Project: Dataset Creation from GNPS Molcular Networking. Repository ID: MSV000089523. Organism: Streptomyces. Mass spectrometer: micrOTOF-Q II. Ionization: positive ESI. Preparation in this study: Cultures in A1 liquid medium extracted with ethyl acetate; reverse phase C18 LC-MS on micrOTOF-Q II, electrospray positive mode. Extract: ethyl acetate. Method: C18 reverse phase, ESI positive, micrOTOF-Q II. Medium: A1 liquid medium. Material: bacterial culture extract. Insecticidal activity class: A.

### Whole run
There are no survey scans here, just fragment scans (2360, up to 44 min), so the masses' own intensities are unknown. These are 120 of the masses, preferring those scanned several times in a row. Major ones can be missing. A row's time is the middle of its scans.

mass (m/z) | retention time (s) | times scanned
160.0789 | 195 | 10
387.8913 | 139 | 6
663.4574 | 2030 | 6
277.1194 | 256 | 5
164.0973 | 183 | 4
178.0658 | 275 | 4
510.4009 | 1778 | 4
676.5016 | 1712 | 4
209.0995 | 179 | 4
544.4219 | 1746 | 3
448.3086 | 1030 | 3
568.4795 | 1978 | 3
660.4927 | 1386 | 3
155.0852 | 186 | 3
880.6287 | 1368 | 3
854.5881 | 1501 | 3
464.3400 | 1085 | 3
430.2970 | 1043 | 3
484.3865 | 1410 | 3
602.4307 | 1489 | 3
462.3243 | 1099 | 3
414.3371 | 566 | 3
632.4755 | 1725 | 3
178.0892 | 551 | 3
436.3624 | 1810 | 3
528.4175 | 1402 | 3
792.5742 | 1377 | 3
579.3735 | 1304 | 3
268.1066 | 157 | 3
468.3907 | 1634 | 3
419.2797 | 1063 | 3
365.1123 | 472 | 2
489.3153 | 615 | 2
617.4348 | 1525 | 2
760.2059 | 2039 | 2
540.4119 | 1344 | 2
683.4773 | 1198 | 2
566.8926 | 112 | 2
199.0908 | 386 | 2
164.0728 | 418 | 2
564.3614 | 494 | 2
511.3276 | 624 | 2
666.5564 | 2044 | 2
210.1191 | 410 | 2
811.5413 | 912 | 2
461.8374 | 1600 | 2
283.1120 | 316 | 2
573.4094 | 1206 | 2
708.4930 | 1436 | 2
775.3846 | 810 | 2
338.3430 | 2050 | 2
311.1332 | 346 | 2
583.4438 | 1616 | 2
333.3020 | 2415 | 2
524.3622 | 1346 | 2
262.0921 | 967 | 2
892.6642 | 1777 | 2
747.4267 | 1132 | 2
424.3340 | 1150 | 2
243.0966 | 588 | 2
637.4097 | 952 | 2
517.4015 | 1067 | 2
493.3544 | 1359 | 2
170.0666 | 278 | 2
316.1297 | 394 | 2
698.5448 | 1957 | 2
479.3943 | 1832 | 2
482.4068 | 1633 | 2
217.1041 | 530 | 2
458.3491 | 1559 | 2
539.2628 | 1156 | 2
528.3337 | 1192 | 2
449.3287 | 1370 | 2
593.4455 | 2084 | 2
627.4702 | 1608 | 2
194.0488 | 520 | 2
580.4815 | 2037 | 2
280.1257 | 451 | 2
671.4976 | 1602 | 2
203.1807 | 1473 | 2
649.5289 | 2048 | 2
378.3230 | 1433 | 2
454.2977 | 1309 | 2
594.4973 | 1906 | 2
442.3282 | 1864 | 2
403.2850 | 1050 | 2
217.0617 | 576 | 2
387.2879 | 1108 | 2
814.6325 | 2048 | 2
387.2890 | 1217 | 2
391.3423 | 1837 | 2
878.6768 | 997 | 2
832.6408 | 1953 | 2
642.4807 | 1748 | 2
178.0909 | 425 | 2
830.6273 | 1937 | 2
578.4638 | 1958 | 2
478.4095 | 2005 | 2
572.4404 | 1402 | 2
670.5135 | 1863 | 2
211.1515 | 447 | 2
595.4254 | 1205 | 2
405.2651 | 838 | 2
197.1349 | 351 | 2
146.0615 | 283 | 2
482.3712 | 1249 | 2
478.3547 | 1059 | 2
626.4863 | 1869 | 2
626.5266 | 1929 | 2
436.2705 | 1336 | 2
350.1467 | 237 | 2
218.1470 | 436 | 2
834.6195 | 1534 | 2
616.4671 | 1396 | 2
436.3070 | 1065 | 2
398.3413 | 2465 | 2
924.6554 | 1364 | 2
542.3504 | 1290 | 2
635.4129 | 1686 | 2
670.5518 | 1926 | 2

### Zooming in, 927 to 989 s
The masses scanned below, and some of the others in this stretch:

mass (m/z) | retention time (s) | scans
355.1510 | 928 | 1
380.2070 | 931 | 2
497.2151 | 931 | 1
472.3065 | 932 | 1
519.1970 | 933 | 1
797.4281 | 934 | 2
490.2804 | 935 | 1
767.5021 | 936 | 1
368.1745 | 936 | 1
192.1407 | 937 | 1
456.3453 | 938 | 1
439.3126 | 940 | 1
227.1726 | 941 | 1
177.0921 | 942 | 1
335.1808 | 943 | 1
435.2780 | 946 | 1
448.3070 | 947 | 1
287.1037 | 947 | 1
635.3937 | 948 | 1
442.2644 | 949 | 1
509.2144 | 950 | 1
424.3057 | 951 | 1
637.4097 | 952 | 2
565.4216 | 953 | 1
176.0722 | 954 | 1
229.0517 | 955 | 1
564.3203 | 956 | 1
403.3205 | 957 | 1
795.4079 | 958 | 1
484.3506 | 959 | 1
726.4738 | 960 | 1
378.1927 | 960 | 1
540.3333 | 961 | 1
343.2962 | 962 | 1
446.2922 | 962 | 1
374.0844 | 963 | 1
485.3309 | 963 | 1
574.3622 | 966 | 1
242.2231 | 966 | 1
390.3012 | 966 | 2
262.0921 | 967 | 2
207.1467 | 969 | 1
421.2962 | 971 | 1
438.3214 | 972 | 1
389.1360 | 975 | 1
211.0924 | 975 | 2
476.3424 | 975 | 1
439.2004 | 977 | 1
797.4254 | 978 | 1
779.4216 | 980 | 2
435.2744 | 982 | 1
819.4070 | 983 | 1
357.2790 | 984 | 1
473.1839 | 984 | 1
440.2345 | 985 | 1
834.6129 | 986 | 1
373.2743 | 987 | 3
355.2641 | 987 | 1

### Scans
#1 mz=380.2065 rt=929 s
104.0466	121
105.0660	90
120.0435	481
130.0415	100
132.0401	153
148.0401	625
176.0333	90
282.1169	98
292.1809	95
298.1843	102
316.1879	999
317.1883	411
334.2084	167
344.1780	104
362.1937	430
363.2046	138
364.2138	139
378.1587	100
Precursor loses H2O to 362.1937, CH2O2 + H2O to 316.1879. Formula: undetermined. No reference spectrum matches.

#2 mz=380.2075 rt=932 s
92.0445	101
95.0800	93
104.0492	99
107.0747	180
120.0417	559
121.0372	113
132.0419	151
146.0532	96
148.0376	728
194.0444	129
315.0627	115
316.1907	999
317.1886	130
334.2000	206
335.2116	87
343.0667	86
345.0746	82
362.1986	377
Tentative composition C20H30NO6+. (p = 0.58).
Annotated peaks:
- 104.0492: C7H6N+
- 148.0376: C8H6NO2+
- 194.0444: C9H8NO4+
- 316.1907: C19H26NO3+ (CH2O2 + H2O lost)
- 334.2000: C19H28NO4+ (CH2O2 lost)
- 362.1986: C20H28NO5+ (H2O lost)

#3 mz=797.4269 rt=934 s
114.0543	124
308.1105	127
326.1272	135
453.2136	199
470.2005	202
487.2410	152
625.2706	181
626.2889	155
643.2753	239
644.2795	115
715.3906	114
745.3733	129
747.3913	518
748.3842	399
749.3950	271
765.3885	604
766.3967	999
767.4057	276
Precursor loses CH2O to 767.4057, CH4O to 765.3885. Formula: undetermined. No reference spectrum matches.

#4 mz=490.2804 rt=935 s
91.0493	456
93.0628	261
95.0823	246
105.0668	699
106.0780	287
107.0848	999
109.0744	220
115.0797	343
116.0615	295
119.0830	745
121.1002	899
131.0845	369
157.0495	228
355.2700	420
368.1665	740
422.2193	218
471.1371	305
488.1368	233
Formula: undetermined. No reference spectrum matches.

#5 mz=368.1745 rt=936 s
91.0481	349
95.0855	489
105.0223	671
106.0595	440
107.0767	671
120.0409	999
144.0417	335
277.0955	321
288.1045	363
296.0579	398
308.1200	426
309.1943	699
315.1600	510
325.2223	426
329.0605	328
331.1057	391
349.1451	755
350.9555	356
By mass alone: 95.0855 C7H11+. Formula: undetermined. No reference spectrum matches.

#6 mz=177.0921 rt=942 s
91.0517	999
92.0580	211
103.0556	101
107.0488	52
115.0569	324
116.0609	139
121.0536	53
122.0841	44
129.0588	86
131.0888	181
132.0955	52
Likely formula C11H12O2 ([M+H]+, ion C11H13O2+). Some main peaks are unassigned, so the spectrum may be mixed.

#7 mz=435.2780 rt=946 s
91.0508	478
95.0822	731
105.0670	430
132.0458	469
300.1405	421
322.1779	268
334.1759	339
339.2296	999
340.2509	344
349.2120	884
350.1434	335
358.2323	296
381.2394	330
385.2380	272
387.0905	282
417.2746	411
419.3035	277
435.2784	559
Precursor loses 3 H2O to 381.2394. Formula: undetermined. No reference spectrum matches.

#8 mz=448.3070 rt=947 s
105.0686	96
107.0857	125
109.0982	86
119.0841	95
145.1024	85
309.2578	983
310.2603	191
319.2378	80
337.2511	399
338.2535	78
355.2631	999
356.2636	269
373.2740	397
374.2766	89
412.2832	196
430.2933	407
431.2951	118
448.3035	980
Likely formula C26H41NO5 ([M+H]+, ion C26H42NO5+). (p = 0.87).
Chance of each structure for C26H41NO5 [M+H]+:
- CC(CCC(=O)NCC(=O)O)C1CCC2C3CCC4CC(O)CCC4(C)C3CC(=O)C12C (in silico), p=16%
- none of these, p=84%
Annotated peaks:
- 105.0686: C8H9+
- 107.0857: C8H11+
- 119.0841: C9H11+
- 309.2578: C23H33+
- 319.2378: C24H31+
- 337.2511: C24H33O+
- 355.2631: C24H35O2+ (C2H7NO3 lost)
- 373.2740: C24H37O3+ (C2H5NO2 lost)
- 412.2832: C26H38NO3+ (2 H2O lost)
- 430.2933: C26H40NO4+ (H2O lost)
- 448.3035: precursor

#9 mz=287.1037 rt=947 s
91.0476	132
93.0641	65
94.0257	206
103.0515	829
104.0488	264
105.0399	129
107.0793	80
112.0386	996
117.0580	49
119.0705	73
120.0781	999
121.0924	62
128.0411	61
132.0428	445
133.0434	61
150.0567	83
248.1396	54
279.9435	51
Formula candidates: C15H15N2O4+, score 0.86. If right, neutral C15H14N2O4, [M+H]+. If C15H15N2O4+: assigned ions: 132.0428 C8H6NO+, 112.0386 C5H6NO2+, 104.0488 C7H6N+, 103.0515 C3H7N2O2+. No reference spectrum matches.

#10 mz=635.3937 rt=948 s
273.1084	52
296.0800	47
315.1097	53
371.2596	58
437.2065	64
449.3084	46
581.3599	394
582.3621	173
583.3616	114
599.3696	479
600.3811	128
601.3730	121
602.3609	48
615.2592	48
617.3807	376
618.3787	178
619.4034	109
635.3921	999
Precursor loses H2O to 617.3807, 2 H2O to 599.3696, 3 H2O to 581.3599. Formula: undetermined. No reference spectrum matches.

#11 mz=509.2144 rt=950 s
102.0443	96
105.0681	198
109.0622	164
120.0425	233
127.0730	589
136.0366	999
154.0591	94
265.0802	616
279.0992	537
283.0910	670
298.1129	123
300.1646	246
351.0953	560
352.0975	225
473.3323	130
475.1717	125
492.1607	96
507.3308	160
Formula: undetermined. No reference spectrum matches.

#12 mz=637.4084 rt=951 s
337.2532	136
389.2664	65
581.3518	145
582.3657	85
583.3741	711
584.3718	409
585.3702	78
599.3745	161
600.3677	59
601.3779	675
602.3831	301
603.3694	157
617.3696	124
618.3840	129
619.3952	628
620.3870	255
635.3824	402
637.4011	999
Precursor loses H2O to 619.3952, 2 H2O to 601.3779, 3 H2O to 583.3741. Formula candidates: C34H57N2O9+, score 0.16. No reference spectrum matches.

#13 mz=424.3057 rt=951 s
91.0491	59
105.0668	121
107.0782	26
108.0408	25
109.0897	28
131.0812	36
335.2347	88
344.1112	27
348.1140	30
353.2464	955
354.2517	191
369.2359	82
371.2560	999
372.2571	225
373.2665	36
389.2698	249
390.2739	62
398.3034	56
Likely formula C24H38O5 ([M+NH4]+, ion C24H42NO5+). (p = 0.95). Class: Steroids and steroid derivatives.
Annotated peaks:
- 335.2347: C24H31O+
- 353.2464: C24H33O2+
- 371.2560: C24H35O3+ (2 H2O + NH3 lost)
- 389.2698: C24H37O4+ (H2O + NH3 lost)

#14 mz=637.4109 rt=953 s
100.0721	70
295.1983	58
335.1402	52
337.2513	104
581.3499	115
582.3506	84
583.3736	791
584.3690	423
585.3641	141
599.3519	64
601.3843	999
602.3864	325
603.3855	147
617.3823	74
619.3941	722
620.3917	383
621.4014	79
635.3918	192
Precursor loses H2O to 619.3941, 2 H2O to 601.3843, 3 H2O to 583.3736. Formula: undetermined. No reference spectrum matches.

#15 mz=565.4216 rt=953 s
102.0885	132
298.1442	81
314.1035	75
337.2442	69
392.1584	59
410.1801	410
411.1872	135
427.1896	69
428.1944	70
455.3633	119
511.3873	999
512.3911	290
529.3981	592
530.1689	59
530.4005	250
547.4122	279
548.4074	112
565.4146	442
Precursor loses 2 H2O to 529.3981, 3 H2O to 511.3873. Formula: undetermined. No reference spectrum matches.

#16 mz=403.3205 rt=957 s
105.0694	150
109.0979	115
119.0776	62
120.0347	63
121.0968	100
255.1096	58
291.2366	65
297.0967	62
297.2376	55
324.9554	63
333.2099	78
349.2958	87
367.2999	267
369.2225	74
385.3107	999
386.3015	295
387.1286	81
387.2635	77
Formula candidates: C26H43O3+, score 0.78. If C26H43O3+: fragment formulas: 385.3107 C26H41O2+, 367.2999 C26H39O+, 297.2376 C18H33O3+, 105.0694 C8H9+. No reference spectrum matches.

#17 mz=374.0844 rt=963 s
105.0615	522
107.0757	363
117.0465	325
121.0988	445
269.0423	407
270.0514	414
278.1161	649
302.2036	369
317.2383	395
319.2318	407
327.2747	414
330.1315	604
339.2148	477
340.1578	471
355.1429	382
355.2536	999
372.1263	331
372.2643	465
Formula: undetermined. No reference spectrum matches.

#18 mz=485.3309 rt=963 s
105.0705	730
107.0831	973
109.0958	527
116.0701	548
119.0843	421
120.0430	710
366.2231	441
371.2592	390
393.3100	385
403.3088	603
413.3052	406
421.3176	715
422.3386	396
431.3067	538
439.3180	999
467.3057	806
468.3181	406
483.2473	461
Precursor loses CH2O2 to 439.3180. By mass alone: 116.0701 C5H10NO2+. Formula: undetermined. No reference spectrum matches.

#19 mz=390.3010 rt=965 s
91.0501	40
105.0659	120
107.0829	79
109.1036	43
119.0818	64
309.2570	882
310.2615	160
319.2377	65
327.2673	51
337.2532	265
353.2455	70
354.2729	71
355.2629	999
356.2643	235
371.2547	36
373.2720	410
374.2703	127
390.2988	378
Composition C24H40NO3+; not identified further. (p = 0.99). Class: Steroids and steroid derivatives.
Annotated peaks:
- 309.2570: C23H33+
- 319.2377: C24H31+
- 327.2673: C23H35O+ (CH5NO2 lost)
- 337.2532: C24H33O+ (2 H2O + NH3 lost)
- 355.2629: C24H35O2+ (H2O + NH3 lost)
- 373.2720: C24H37O3+ (NH3 lost)
- 374.2703: C23H36NO3+ (CH4 lost)
- 390.2988: precursor

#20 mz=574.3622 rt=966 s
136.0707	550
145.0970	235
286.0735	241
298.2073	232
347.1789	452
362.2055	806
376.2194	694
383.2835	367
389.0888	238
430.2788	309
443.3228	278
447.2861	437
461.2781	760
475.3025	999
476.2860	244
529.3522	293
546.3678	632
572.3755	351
Tentative composition C30H48N5O6+. (p = 0.57).
Annotated peaks:
- 136.0707: C3H10N3O3+
- 145.0970: C6H13N2O2+
- 298.2073: C10H28N5O5+
- 383.2835: C16H39N4O6+
- 546.3678: C29H48N5O5+ (CO lost)

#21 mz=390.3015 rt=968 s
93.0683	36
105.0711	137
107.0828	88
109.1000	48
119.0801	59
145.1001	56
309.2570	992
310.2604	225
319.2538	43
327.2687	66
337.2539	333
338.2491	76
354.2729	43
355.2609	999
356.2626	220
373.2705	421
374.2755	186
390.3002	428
Composition C24H40NO3+; not identified further. (p = 0.99). Class: Steroids and steroid derivatives.
Annotated peaks:
- 105.0711: C8H9+
- 109.1000: C8H13+
- 145.1001: C11H13+
- 309.2570: C23H33+
- 327.2687: C23H35O+ (CH5NO2 lost)
- 337.2539: C24H33O+ (2 H2O + NH3 lost)
- 338.2491: C23H32NO+
- 355.2609: C24H35O2+ (H2O + NH3 lost)
- 373.2705: C24H37O3+ (NH3 lost)
- 390.3002: precursor

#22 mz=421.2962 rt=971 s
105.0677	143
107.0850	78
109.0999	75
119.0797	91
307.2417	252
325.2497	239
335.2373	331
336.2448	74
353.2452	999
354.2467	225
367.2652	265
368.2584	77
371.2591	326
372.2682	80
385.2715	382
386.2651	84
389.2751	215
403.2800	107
[M+H]+ of C25H40O5; a weak lead is COC(=O)CCC(C)C1CCC2C3C(O)CC4CC(O)CCC4(C)C3CC(=O)C12C or something close to it. (p = 0.62).
Chance of each structure for C25H40O5 [M+H]+:
- COC(=O)CCC(C)C1CCC2C3C(O)CC4CC(O)CCC4(C)C3CC(=O)C12C, p=19%
- COC(=O)CCC(C)C1CCC2C3CCC4CC(O)CCC4(C)C3C(O)C(=O)C12C, p=7%
- none of these, p=74%
Annotated peaks:
- 105.0677: C8H9+
- 107.0850: C8H11+
- 109.0999: C8H13+
- 307.2417: C23H31+
- 325.2497: C23H33O+
- 335.2373: C24H31O+
- 353.2452: C24H33O2+
- 367.2652: C25H35O2+ (3 H2O lost)
- 371.2591: C24H35O3+
- 385.2715: C25H37O3+ (2 H2O lost)
- 403.2800: C25H39O4+ (H2O lost)

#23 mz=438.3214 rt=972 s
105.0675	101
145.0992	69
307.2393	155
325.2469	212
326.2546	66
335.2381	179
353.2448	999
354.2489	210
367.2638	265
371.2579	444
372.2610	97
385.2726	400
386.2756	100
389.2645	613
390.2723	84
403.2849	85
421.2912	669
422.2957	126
Appears at about the same time as scan 22, and the two masses fit one molecule, C25H40O5, as [M+H]+ there and [M+NH4]+ here. [M+NH4]+ of C25H40O5; a weak lead is COC(=O)CCC(C)C1CCC2C3C(O)CC4CC(O)CCC4(C)C3CC(=O)C12C or something close to it. (p = 0.56). Class: Steroids and steroid derivatives.
Chance of each structure for C25H40O5 [M+NH4]+:
- COC(=O)CCC(C)C1CCC2C3C(O)CC4CC(O)CCC4(C)C3CC(=O)C12C, p=18%
- COC(=O)CCC(C)C1CCC2C3CCC4CC(O)CCC4(C)C3C(=O)C(O)C12C, p=6%
- none of these, p=76%
Annotated peaks:
- 145.0992: C11H13+
- 307.2393: C23H31+
- 335.2381: C24H31O+
- 353.2448: C24H33O2+
- 367.2638: C25H35O2+
- 371.2579: C24H35O3+
- 385.2726: C25H37O3+ (2 H2O + NH3 lost)
- 389.2645: C24H37O4+
- 403.2849: C25H39O4+ (H2O + NH3 lost)
- 421.2912: C25H41O5+ (NH3 lost)

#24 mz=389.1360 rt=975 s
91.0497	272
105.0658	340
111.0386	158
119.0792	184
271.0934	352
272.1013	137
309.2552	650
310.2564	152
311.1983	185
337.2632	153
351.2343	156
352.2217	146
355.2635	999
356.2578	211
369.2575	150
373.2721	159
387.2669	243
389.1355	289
By mass alone: 119.0792 C4H11N2O2+. Formula: undetermined. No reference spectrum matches.

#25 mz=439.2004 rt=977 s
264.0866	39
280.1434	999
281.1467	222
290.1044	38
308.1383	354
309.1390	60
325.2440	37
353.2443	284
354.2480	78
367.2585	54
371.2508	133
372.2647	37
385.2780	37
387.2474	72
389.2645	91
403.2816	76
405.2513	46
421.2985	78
Likely formula C23H26N4O5 ([M+H]+, ion C23H27N4O5+). (p = 0.86). Class: Carboxylic acids and derivatives. This scan alone may not settle the call.
Annotated peaks:
- 280.1434: C17H18N3O+
- 308.1383: C18H18N3O2+

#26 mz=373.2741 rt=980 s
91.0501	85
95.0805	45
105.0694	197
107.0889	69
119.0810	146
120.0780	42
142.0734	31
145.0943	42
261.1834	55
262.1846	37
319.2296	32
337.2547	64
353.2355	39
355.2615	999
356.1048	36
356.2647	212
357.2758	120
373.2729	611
Composition C24H37O3+; not identified further. (p = 0.91). Class: Steroids and steroid derivatives.
Annotated peaks:
- 105.0694: C8H9+
- 261.1834: C17H25O2+
- 337.2547: C24H33O+ (2 H2O lost)
- 355.2615: C24H35O2+ (H2O lost)
- 373.2729: precursor

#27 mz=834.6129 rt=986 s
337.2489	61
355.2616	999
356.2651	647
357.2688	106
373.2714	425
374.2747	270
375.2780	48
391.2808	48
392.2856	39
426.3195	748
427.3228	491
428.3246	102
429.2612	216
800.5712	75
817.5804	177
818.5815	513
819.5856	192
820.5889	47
Composition C48H84NO10+; not identified further. (p = 0.97). Class: Steroids and steroid derivatives.
Annotated peaks:
- 337.2489: C24H33O+
- 355.2616: C24H35O2+
- 373.2714: C24H37O3+
- 391.2808: C24H39O4+
- 426.3195: C24H44NO5+
- 429.2612: C26H37O5+
- 800.5712: C47H78NO9+
- 817.5804: C48H81O10+ (NH3 lost)
- 818.5815: C47H80NO10+ (CH4 lost)

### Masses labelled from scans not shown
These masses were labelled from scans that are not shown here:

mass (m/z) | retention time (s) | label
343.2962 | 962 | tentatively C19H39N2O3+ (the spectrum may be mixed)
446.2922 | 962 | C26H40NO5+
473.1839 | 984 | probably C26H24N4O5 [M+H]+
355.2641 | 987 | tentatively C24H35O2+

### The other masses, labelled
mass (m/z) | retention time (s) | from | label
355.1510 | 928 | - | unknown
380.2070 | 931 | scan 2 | tentatively C20H30NO6+
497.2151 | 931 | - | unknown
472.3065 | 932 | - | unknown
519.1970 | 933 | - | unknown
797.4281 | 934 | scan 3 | unknown
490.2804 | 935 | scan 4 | unknown
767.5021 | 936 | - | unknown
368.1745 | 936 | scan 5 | unknown
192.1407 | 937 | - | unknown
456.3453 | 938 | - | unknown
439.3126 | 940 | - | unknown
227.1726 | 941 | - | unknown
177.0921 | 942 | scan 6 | probably C11H12O2 [M+H]+ (the spectrum may be mixed)
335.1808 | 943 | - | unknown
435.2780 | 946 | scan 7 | unknown
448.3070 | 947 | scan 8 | probably C26H41NO5 [M+H]+
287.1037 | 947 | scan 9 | unknown
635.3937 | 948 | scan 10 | unknown
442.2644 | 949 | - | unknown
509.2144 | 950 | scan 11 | unknown
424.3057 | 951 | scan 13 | probably C24H38O5 [M+NH4]+
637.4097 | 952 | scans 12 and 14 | unknown
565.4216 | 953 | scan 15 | unknown
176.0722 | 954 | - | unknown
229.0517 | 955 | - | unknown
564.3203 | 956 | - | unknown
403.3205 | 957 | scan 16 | unknown
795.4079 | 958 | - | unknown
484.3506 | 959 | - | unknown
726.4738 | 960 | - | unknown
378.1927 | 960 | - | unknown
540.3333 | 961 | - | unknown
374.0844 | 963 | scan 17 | unknown
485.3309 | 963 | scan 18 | unknown
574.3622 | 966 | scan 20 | tentatively C30H48N5O6+
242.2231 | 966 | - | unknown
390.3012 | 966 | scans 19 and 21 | C24H40NO3+
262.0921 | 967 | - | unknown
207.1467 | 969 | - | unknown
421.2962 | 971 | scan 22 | tentatively COC(=O)CCC(C)C1CCC2C3C(O)CC4CC(O)CCC4(C)C3CC(=O)C12C or an isomer, C25H40O5 [M+H]+
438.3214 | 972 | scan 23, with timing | probably [M+NH4]+ of the molecule that gives 421.2962 (C25H40O5)
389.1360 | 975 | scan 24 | unknown
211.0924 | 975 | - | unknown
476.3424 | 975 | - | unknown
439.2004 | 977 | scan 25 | probably C23H26N4O5 [M+H]+
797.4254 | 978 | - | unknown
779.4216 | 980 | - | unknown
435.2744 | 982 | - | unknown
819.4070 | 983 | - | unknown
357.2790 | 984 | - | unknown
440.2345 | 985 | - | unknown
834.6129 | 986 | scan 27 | C48H84NO10+
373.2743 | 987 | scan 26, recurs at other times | C24H37O3+ (perhaps background, or a peak's tail)

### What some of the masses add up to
- At 971 s, 2 masses probably come from one molecule, tentatively COC(=O)CCC(C)C1CCC2C3C(O)CC4CC(O)CCC4(C)C3CC(=O)C12C or an isomer (C25H40O5): 421.2962 [M+H]+ and 438.3214 [M+NH4]+.